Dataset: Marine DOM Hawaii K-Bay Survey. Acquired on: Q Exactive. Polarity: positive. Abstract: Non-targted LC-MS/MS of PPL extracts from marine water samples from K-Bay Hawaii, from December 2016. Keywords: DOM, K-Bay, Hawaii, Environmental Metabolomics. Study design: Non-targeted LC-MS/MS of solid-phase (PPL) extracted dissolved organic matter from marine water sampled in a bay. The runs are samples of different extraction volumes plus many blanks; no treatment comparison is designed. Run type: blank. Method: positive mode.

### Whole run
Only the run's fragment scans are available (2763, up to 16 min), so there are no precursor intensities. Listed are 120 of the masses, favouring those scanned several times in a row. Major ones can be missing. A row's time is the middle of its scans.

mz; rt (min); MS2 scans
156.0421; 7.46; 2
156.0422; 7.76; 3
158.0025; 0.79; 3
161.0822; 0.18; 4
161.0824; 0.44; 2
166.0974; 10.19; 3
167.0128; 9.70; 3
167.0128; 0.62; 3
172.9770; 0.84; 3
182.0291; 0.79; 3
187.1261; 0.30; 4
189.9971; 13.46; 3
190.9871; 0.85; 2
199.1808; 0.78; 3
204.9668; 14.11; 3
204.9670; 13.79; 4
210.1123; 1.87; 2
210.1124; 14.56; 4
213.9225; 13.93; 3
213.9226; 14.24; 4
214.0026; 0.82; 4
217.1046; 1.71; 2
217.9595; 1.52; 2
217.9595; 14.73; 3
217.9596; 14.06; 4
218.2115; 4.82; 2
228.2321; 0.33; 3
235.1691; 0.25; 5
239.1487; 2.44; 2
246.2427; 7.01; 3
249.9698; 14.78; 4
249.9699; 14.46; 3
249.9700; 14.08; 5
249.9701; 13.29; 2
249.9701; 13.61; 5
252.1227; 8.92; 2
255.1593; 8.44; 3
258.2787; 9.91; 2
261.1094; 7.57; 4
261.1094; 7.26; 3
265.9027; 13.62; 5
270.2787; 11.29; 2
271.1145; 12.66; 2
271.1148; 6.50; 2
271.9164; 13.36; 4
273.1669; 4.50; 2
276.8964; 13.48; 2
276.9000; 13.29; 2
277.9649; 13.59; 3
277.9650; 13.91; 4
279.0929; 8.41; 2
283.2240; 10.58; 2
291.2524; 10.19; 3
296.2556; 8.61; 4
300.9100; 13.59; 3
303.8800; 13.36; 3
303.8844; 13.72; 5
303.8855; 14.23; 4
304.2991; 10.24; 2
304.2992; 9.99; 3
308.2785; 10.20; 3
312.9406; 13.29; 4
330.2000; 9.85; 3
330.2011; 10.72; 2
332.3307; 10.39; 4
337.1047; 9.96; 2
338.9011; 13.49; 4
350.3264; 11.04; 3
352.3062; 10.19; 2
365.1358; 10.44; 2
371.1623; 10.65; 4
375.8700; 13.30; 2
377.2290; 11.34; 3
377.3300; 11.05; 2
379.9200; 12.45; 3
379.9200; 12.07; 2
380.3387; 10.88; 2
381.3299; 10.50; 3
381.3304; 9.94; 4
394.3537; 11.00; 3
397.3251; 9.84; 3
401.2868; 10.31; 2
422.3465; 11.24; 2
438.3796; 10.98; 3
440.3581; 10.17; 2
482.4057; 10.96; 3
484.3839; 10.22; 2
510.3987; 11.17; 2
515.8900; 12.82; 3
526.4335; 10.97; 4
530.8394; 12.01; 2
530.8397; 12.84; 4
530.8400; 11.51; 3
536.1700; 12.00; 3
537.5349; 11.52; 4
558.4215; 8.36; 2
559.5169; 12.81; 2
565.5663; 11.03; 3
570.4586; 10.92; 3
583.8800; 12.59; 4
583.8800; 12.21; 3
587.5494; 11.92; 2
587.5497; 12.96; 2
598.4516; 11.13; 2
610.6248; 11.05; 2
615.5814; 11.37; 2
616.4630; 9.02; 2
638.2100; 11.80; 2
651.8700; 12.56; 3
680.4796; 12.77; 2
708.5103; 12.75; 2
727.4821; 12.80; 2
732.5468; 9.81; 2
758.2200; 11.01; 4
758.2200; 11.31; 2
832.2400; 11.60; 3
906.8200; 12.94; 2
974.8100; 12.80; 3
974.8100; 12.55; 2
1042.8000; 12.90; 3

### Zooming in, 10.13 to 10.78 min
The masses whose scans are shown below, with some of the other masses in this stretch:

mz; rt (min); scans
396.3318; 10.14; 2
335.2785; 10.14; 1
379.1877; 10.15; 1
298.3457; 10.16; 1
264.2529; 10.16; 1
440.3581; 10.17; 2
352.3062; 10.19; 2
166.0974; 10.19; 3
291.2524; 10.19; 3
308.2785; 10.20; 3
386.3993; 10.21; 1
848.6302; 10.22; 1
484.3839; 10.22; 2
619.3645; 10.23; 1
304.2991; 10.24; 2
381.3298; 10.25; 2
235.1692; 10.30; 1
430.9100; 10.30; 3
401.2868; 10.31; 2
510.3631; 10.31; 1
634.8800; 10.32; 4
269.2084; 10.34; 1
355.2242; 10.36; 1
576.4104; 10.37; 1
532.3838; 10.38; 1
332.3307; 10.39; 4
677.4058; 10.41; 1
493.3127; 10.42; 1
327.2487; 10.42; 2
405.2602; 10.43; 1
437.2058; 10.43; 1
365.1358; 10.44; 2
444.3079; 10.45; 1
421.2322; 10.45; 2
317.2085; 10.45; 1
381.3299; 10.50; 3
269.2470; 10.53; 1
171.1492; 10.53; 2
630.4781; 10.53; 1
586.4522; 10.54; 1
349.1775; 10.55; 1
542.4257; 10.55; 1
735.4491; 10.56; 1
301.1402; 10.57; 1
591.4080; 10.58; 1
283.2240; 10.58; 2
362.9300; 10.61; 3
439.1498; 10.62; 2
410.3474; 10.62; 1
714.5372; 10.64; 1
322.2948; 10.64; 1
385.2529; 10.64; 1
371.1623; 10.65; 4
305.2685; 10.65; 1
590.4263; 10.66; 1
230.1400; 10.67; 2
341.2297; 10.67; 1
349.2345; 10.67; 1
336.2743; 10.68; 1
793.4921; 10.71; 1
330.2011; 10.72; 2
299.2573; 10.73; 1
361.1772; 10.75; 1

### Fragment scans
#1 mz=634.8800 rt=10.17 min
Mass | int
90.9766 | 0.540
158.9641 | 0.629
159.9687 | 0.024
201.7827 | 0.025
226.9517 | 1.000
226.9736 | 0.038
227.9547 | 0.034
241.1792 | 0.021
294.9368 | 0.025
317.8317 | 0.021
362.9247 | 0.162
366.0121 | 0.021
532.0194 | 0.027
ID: Reads as salt cluster ion. (p = 0.80)

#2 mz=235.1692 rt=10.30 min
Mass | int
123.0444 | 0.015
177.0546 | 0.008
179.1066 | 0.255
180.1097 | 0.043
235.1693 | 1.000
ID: Likely 3,5-Ditert-butyl-4-hydroxybenzaldehyde, CC(C)(C)c1cc(C=O)cc(C(C)(C)C)c1O (C15H22O2, [M+H]+). (p = 0.82).
Fragment ions: m/z 123.0444 C7H7O2+; m/z 179.1066 C11H15O2+; m/z 235.1693 C15H23O2+ precursor
Structure candidates for C15H22O2 [M+H]+, most likely first: 3,5-Ditert-butyl-4-hydroxybenzaldehyde, CC(C)(C)c1cc(C=O)cc(C(C)(C)C)c1O (82%); 3,5-Di-tert-butylsalicylaldehyde, CC(C)(C)c1cc(C=O)c(O)c(C(C)(C)C)c1 (5%); not listed (13%)

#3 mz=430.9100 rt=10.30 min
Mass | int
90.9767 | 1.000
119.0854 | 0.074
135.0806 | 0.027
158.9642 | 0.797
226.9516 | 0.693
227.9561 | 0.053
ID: Reads as salt cluster ion. (p = 0.80)

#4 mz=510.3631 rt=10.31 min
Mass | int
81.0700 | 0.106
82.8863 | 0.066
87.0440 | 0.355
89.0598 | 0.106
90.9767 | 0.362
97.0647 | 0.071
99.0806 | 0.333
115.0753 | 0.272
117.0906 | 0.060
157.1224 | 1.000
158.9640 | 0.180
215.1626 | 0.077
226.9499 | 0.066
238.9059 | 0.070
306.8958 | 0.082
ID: Ion C25H52NO9+, likely [M+NH4]+ of C25H48O9; structure open. (p = 0.87).
Fragment ions: m/z 81.0700 C6H9+; m/z 87.0440 C4H7O2+; m/z 89.0598 C4H9O2+; m/z 97.0647 C6H9O+; m/z 99.0806 C6H11O+; m/z 115.0753 C6H11O2+; m/z 117.0906 C6H13O2+; m/z 157.1224 C9H17O2+

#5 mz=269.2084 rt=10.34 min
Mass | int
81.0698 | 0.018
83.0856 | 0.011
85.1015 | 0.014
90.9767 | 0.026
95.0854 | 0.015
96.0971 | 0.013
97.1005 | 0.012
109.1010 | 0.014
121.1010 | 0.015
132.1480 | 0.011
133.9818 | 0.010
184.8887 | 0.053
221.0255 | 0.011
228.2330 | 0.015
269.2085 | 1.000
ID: Best ion formula, uncertain: C14H30NaO3+. Another ion of the same compound would help confirm this.

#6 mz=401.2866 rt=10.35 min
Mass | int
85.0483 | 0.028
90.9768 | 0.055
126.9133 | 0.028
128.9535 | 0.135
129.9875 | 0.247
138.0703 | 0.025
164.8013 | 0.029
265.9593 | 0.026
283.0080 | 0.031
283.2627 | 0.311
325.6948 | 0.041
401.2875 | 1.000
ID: Best ion formula, uncertain: C22H41O6+. A better scan would help confirm this.

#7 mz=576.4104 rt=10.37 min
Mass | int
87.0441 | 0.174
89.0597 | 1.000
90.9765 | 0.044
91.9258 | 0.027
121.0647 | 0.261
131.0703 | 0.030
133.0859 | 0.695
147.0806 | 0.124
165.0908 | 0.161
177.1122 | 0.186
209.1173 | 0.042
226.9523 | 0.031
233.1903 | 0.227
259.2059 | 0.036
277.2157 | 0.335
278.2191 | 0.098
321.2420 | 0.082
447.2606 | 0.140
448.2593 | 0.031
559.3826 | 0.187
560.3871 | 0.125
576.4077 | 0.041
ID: Tentatively Anapoe-X-114, CC(C)(C)CC(C)(C)c1ccc(OCCOCCOCCOCCOCCOCCOCCOCCO)cc1 (C30H54O9, [M+NH4]+). (p = 0.52).
Fragment ions: m/z 87.0441 C4H7O2+; m/z 89.0597 C4H9O2+; m/z 121.0647 C8H9O+; m/z 133.0859 C6H13O3+; m/z 147.0806 C10H11O+; m/z 165.0908 C10H13O2+; m/z 177.1122 C8H17O4+; m/z 209.1173 C12H17O3+; m/z 233.1903 C16H25O+; m/z 277.2157 C18H29O2+; m/z 447.2606 C22H39O9+; m/z 559.3826 C30H55O9+; m/z 576.4077 C30H58NO9+ precursor
Structure candidates for C30H54O9 [M+NH4]+, most likely first: Anapoe-X-114, CC(C)(C)CC(C)(C)c1ccc(OCCOCCOCCOCCOCCOCCOCCOCCO)cc1 (52%); CCCCCCCCc1ccc(OCCOCCOCCOCCOCCOCCOCCOCCO)cc1 (11%); not listed (37%)

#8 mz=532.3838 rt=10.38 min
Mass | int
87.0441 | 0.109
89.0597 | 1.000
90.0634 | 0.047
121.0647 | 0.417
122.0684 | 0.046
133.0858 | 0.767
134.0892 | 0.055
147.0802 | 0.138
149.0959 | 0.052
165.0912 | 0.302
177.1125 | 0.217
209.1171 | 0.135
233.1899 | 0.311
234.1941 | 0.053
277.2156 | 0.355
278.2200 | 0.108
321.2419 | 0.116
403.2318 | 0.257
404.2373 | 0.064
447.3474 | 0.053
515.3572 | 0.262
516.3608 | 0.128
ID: Likely CC(C)(C)CC(C)(C)c1ccc(OCCOCCOCCOCCOCCOCCOCCO)cc1 (C28H50O8, [M+NH4]+). (p = 0.77). Likely class: Benzene and substituted derivatives.
Fragment ions: m/z 87.0441 C4H7O2+; m/z 121.0647 C8H9O+; m/z 147.0802 C10H11O+; m/z 149.0959 C10H13O+; m/z 165.0912 C10H13O2+; m/z 209.1171 C12H17O3+; m/z 233.1899 C16H25O+; m/z 277.2156 C18H29O2+; m/z 403.2318 C20H35O8+; m/z 515.3572 C28H51O8+
Structure candidates for C28H50O8 [M+NH4]+, most likely first: CC(C)(C)CC(C)(C)c1ccc(OCCOCCOCCOCCOCCOCCOCCO)cc1 (77%); not listed (23%)

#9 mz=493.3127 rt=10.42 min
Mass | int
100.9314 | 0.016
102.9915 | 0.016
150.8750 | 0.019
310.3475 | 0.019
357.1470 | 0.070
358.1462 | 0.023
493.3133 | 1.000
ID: Composition C26H46NaO7+; not identified further. Another ion of the same compound would help confirm this.

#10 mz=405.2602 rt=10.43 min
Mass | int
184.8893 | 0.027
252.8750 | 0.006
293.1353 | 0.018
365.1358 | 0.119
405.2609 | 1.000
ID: Best ion formula, uncertain: C22H38NaO5+. A better scan would help confirm this.

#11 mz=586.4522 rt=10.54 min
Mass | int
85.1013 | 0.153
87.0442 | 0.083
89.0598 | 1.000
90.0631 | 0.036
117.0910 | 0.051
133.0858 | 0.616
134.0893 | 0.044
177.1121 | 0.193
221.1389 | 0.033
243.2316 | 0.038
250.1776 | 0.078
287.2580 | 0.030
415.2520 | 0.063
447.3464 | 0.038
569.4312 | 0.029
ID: Likely CCCCCCCCCCCOCCOCCOCCOCCOCCOCCOCCOCCOCCO or a close isomer (C29H60O10, [M+NH4]+). (p = 0.70). Likely class: Organooxygen compounds.
Fragment ions: m/z 85.1013 C6H13+; m/z 87.0442 C4H7O2+; m/z 89.0598 C4H9O2+; m/z 117.0910 C6H13O2+; m/z 133.0858 C6H13O3+; m/z 177.1121 C8H17O4+; m/z 415.2520 C18H39O10+

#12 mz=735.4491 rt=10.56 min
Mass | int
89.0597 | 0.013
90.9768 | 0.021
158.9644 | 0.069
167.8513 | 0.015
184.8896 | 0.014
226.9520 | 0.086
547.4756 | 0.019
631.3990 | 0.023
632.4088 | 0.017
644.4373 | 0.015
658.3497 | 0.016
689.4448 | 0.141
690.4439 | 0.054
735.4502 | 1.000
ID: Mass differences fit CH2O2 to 689.4448.

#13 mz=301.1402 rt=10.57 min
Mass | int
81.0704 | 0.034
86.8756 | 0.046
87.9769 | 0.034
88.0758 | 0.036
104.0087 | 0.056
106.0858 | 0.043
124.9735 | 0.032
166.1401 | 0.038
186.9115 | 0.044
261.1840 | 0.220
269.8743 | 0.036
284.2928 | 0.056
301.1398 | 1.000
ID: Composition C16H22NaO4+; not identified further. A better scan would help confirm this.

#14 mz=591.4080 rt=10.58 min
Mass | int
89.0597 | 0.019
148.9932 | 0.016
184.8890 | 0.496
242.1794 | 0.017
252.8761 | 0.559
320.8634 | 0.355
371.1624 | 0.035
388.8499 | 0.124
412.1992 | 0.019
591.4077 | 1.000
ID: Comes out with scan 11, and the two masses fit one molecule, C29H60O10, as [M+NH4]+ there and [M+Na]+ here. So this ion is probably C29H60NaO10+.

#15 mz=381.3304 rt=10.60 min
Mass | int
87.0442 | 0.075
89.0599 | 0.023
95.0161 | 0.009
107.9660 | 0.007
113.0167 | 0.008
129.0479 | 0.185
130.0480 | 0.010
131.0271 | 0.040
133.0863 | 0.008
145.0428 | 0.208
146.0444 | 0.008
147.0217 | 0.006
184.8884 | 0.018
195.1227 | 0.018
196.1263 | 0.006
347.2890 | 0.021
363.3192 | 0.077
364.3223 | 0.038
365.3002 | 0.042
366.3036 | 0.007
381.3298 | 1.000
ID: Mass differences fit H2O to 363.3192.

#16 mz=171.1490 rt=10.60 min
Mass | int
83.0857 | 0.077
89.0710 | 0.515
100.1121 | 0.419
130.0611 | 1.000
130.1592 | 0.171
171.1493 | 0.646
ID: Ion C9H19N2O+, likely [M+H]+ of C9H18N2O; structure open.

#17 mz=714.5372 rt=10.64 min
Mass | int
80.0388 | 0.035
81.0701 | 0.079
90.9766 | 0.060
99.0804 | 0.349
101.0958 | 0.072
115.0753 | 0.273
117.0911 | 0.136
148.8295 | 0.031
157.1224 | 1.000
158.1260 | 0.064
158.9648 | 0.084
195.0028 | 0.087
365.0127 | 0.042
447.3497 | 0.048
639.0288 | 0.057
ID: Best ion formula, uncertain: C36H76NO12+. (p = 0.69).
Fragment ions: m/z 81.0701 C6H9+; m/z 99.0804 C6H11O+; m/z 101.0958 C6H13O+; m/z 115.0753 C6H11O2+; m/z 117.0911 C6H13O2+; m/z 157.1224 C9H17O2+
Structure candidates for C36H72O12 [M+NH4]+, most likely first: C=CCOCC(C)OCC(C)OCC(C)OCC(C)OCC(C)OCC(C)OCC(C)OCC(C)OCC(C)OCC(C)OCC(C)O (in silico) (17%); not listed (83%)

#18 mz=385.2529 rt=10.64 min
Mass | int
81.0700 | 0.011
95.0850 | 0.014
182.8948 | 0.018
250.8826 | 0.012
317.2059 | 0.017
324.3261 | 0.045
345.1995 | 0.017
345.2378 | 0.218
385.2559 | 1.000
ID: No confident match or formula.

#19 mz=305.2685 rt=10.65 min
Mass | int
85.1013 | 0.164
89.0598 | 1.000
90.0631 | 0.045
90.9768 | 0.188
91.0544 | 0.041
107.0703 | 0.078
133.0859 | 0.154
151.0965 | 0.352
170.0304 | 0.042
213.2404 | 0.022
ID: [M+H]+ of C17H36O4; a weak lead is 2-[2-(2-undecoxyethoxy)ethoxy]ethanol, CCCCCCCCCCCOCCOCCOCCO or something close to it. (p = 0.63).
Fragment ions: m/z 85.1013 C6H13+; m/z 91.0544 C7H7+; m/z 107.0703 C4H11O3+; m/z 151.0965 C6H15O4+

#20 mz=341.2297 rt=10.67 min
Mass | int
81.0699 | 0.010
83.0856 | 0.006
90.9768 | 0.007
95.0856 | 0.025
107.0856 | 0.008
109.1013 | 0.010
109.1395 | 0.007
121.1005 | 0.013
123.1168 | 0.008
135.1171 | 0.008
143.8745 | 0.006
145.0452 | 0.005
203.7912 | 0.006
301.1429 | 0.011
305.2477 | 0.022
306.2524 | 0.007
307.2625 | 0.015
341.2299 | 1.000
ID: Best ion formula, uncertain: C17H34NaO5+. (p = 0.71).
Fragment ions: m/z 81.0699 C6H9+; m/z 83.0856 C6H11+; m/z 95.0856 C7H11+; m/z 107.0856 C8H11+; m/z 109.1013 C8H13+; m/z 121.1005 C9H13+; m/z 123.1168 C9H15+; m/z 135.1171 C10H15+; m/z 341.2299 C17H34NaO5+ precursor

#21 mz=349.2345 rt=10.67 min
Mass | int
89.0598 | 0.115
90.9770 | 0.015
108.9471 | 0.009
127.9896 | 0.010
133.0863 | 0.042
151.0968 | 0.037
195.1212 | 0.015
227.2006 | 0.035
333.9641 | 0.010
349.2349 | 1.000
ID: Comes out with scan 19, and the two masses fit one molecule, C17H36O4, as [M+H]+ there and [M+2Na-H]+ here. Going by this scan only: Tentative formulas, best first: C19H34NaO4+, score 0.08.

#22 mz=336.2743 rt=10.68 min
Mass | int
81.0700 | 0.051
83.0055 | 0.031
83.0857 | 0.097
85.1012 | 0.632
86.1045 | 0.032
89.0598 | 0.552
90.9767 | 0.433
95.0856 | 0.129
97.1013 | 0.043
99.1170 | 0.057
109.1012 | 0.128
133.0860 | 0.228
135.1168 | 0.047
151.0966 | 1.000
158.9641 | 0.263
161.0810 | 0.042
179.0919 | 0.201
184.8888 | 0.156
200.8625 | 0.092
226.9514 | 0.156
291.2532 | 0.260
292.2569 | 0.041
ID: Ion C17H38NO5+, likely [M+NH4]+ of C17H34O5; structure open. (p = 0.86).
Fragment ions: m/z 81.0700 C6H9+; m/z 83.0857 C6H11+; m/z 85.1012 C6H13+; m/z 95.0856 C7H11+; m/z 97.1013 C7H13+; m/z 99.1170 C7H15+; m/z 109.1012 C8H13+; m/z 135.1168 C10H15+; m/z 151.0966 C6H15O4+; m/z 161.0810 C7H13O4+; m/z 179.0919 C7H15O5+; m/z 291.2532 C16H35O4+
Structure candidates for C17H34O5 [M+NH4]+, most likely first: CCCCCCCCCCOCCOCCOCCOC=O (in silico) (16%); not listed (84%)

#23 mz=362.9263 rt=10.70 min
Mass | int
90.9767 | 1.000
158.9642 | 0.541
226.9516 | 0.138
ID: Reads as salt cluster ion. (p = 0.94)

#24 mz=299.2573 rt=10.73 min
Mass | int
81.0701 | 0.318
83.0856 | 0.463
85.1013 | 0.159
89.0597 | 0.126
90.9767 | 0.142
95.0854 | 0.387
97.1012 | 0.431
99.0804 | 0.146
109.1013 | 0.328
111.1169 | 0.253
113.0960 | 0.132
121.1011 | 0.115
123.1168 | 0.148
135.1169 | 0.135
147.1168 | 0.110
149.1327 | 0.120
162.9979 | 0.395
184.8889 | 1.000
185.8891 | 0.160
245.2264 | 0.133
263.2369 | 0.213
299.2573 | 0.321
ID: Ion C18H35O3+, likely [M+H]+ of C18H34O3; structure open. A better scan would help confirm this. (p = 0.72).
Fragment ions: m/z 81.0701 C6H9+; m/z 83.0856 C6H11+; m/z 85.1013 C6H13+; m/z 95.0854 C7H11+; m/z 97.1012 C7H13+; m/z 99.0804 C6H11O+; m/z 109.1013 C8H13+; m/z 111.1169 C8H15+; m/z 113.0960 C7H13O+; m/z 121.1011 C9H13+; m/z 123.1168 C9H15+; m/z 135.1169 C10H15+; m/z 147.1168 C11H15+; m/z 149.1327 C11H17+; m/z 245.2264 C18H29+; m/z 263.2369 C18H31O+; m/z 299.2573 C18H35O3+ precursor
Structure candidates for C18H34O3 [M+H]+, most likely first: FA 18:1+1O, CCCCCCCCC1OC1CCCCCCCC(=O)O (25%); 10-Oxooctadecanoic acid, CCCCCCCCC(=O)CCCCCCCCC(=O)O (4%); 12-Oxooctadecanoic acid, CCCCCCC(=O)CCCCCCCCCCC(=O)O (3%); not listed (68%)

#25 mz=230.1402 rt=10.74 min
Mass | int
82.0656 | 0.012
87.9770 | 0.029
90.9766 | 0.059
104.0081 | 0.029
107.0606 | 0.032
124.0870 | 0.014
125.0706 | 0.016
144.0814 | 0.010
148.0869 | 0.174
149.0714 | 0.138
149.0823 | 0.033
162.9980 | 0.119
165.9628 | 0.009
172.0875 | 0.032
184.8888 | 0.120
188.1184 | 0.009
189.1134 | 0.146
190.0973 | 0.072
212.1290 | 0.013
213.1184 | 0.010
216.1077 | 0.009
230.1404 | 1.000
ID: Best ion formula, uncertain: C12H16N5+.

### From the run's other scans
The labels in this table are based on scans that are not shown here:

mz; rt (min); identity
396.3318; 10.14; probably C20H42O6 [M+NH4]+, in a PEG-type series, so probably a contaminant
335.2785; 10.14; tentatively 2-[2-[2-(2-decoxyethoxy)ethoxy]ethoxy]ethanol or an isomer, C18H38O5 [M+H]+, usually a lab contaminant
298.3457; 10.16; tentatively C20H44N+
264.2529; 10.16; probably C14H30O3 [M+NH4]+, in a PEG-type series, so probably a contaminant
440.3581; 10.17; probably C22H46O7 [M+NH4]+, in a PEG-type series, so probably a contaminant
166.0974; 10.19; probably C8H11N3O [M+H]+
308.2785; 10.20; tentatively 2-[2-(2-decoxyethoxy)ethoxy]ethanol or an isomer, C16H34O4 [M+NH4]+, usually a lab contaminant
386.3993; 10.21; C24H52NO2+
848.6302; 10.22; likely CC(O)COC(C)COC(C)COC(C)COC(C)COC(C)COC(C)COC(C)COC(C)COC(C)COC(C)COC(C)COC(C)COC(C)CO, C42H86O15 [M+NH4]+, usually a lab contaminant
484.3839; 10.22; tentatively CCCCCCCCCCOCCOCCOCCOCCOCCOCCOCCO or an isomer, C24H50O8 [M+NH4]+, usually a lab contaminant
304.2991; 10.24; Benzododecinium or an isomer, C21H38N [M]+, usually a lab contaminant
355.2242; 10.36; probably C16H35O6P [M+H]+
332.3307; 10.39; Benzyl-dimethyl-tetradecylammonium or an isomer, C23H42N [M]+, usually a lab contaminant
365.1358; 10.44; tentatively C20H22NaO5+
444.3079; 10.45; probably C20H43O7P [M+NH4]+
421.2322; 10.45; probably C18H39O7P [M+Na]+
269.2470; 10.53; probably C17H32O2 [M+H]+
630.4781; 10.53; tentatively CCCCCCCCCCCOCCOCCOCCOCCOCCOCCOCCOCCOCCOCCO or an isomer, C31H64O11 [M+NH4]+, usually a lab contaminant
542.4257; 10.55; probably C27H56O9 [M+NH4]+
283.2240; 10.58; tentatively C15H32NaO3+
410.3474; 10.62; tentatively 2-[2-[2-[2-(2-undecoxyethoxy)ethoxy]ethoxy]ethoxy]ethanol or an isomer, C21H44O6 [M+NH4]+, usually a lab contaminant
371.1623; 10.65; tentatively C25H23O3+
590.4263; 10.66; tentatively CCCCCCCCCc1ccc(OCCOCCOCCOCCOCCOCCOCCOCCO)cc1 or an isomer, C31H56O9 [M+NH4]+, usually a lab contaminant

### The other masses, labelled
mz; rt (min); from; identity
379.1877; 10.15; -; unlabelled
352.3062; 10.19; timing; probably [M+NH4]+ of the molecule that gives 335.2785 (C18H38O5), usually a lab contaminant
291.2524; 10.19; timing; probably [M+H]+ of the molecule that gives 308.2785 (tentatively 2-[2-(2-decoxyethoxy)ethoxy]ethanol or an isomer), usually a lab contaminant
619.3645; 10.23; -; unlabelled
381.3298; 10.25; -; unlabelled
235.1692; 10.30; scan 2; likely 3,5-Ditert-butyl-4-hydroxybenzaldehyde, C15H22O2 [M+H]+, usually a lab contaminant
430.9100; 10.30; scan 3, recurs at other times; probably a salt cluster ion (perhaps background, or a peak's tail)
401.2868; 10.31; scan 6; tentatively C22H41O6+
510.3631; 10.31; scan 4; probably C25H48O9 [M+NH4]+
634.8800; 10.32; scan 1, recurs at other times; probably a salt cluster ion (perhaps background, or a peak's tail)
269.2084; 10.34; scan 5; tentatively C14H30NaO3+
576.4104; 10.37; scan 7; tentatively Anapoe-X-114, C30H54O9 [M+NH4]+, usually a lab contaminant
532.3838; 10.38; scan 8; likely CC(C)(C)CC(C)(C)c1ccc(OCCOCCOCCOCCOCCOCCOCCO)cc1, C28H50O8 [M+NH4]+, usually a lab contaminant
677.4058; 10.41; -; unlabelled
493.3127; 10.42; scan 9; probably C26H46NaO7+
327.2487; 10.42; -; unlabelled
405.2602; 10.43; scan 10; tentatively C22H38NaO5+
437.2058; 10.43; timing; probably [M+K]+ of the molecule that gives 421.2322 (C18H39O7P)
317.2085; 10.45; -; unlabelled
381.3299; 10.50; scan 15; unlabelled
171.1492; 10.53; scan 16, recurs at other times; probably C9H18N2O [M+H]+ (perhaps background, or a peak's tail)
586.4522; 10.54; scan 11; likely CCCCCCCCCCCOCCOCCOCCOCCOCCOCCOCCOCCOCCO or an isomer, C29H60O10 [M+NH4]+, usually a lab contaminant
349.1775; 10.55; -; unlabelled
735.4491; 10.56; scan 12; unlabelled
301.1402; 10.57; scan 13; probably C16H22NaO4+
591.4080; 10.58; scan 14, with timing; probably [M+Na]+ of the molecule that gives 586.4522 (likely CCCCCCCCCCCOCCOCCOCCOCCOCCOCCOCCOCCOCCO or an isomer), usually a lab contaminant
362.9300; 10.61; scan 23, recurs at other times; probably a salt cluster ion (perhaps background, or a peak's tail)
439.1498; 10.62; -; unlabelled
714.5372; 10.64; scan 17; tentatively C36H76NO12+
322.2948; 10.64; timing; probably [M+NH4]+ of the molecule that gives 305.2685 (tentatively 2-[2-(2-undecoxyethoxy)ethoxy]ethanol or an isomer), usually a lab contaminant
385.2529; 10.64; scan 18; unlabelled
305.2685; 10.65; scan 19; tentatively 2-[2-(2-undecoxyethoxy)ethoxy]ethanol or an isomer, C17H36O4 [M+H]+, usually a lab contaminant
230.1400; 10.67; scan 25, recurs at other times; tentatively C12H16N5+ (perhaps background, or a peak's tail)
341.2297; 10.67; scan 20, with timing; probably [M+Na]+ of the molecule that gives 336.2743 (C17H34O5)
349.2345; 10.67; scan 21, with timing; probably [M+2Na-H]+ of the molecule that gives 305.2685 (tentatively 2-[2-(2-undecoxyethoxy)ethoxy]ethanol or an isomer), usually a lab contaminant
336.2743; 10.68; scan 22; probably C17H34O5 [M+NH4]+
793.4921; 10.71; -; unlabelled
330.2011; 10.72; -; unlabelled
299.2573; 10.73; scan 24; probably C18H34O3 [M+H]+
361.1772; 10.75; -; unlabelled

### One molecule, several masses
- At 10.14 min, 2 masses probably come from one molecule, tentatively 2-[2-[2-(2-decoxyethoxy)ethoxy]ethoxy]ethanol or an isomer (C18H38O5), usually a lab contaminant: 335.2785 [M+H]+ and 352.3062 [M+NH4]+.
- At 10.20 min, 2 masses probably come from one molecule, tentatively 2-[2-(2-decoxyethoxy)ethoxy]ethanol or an isomer (C16H34O4), usually a lab contaminant: 308.2785 [M+NH4]+ and 291.2524 [M+H]+.
- At 10.45 min, 2 masses probably come from one molecule, C18H39O7P: 421.2322 [M+Na]+ and 437.2058 [M+K]+.
- At 10.54 min, 2 masses probably come from one molecule, likely CCCCCCCCCCCOCCOCCOCCOCCOCCOCCOCCOCCOCCO or an isomer (C29H60O10), usually a lab contaminant: 586.4522 [M+NH4]+ and 591.4080 [M+Na]+.
- At 10.65 min, 3 masses probably come from one molecule, tentatively 2-[2-(2-undecoxyethoxy)ethoxy]ethanol or an isomer (C17H36O4), usually a lab contaminant: 305.2685 [M+H]+, 322.2948 [M+NH4]+ and 349.2345 [M+2Na-H]+.
- At 10.68 min, 2 masses probably come from one molecule, C17H34O5: 336.2743 [M+NH4]+ and 341.2297 [M+Na]+.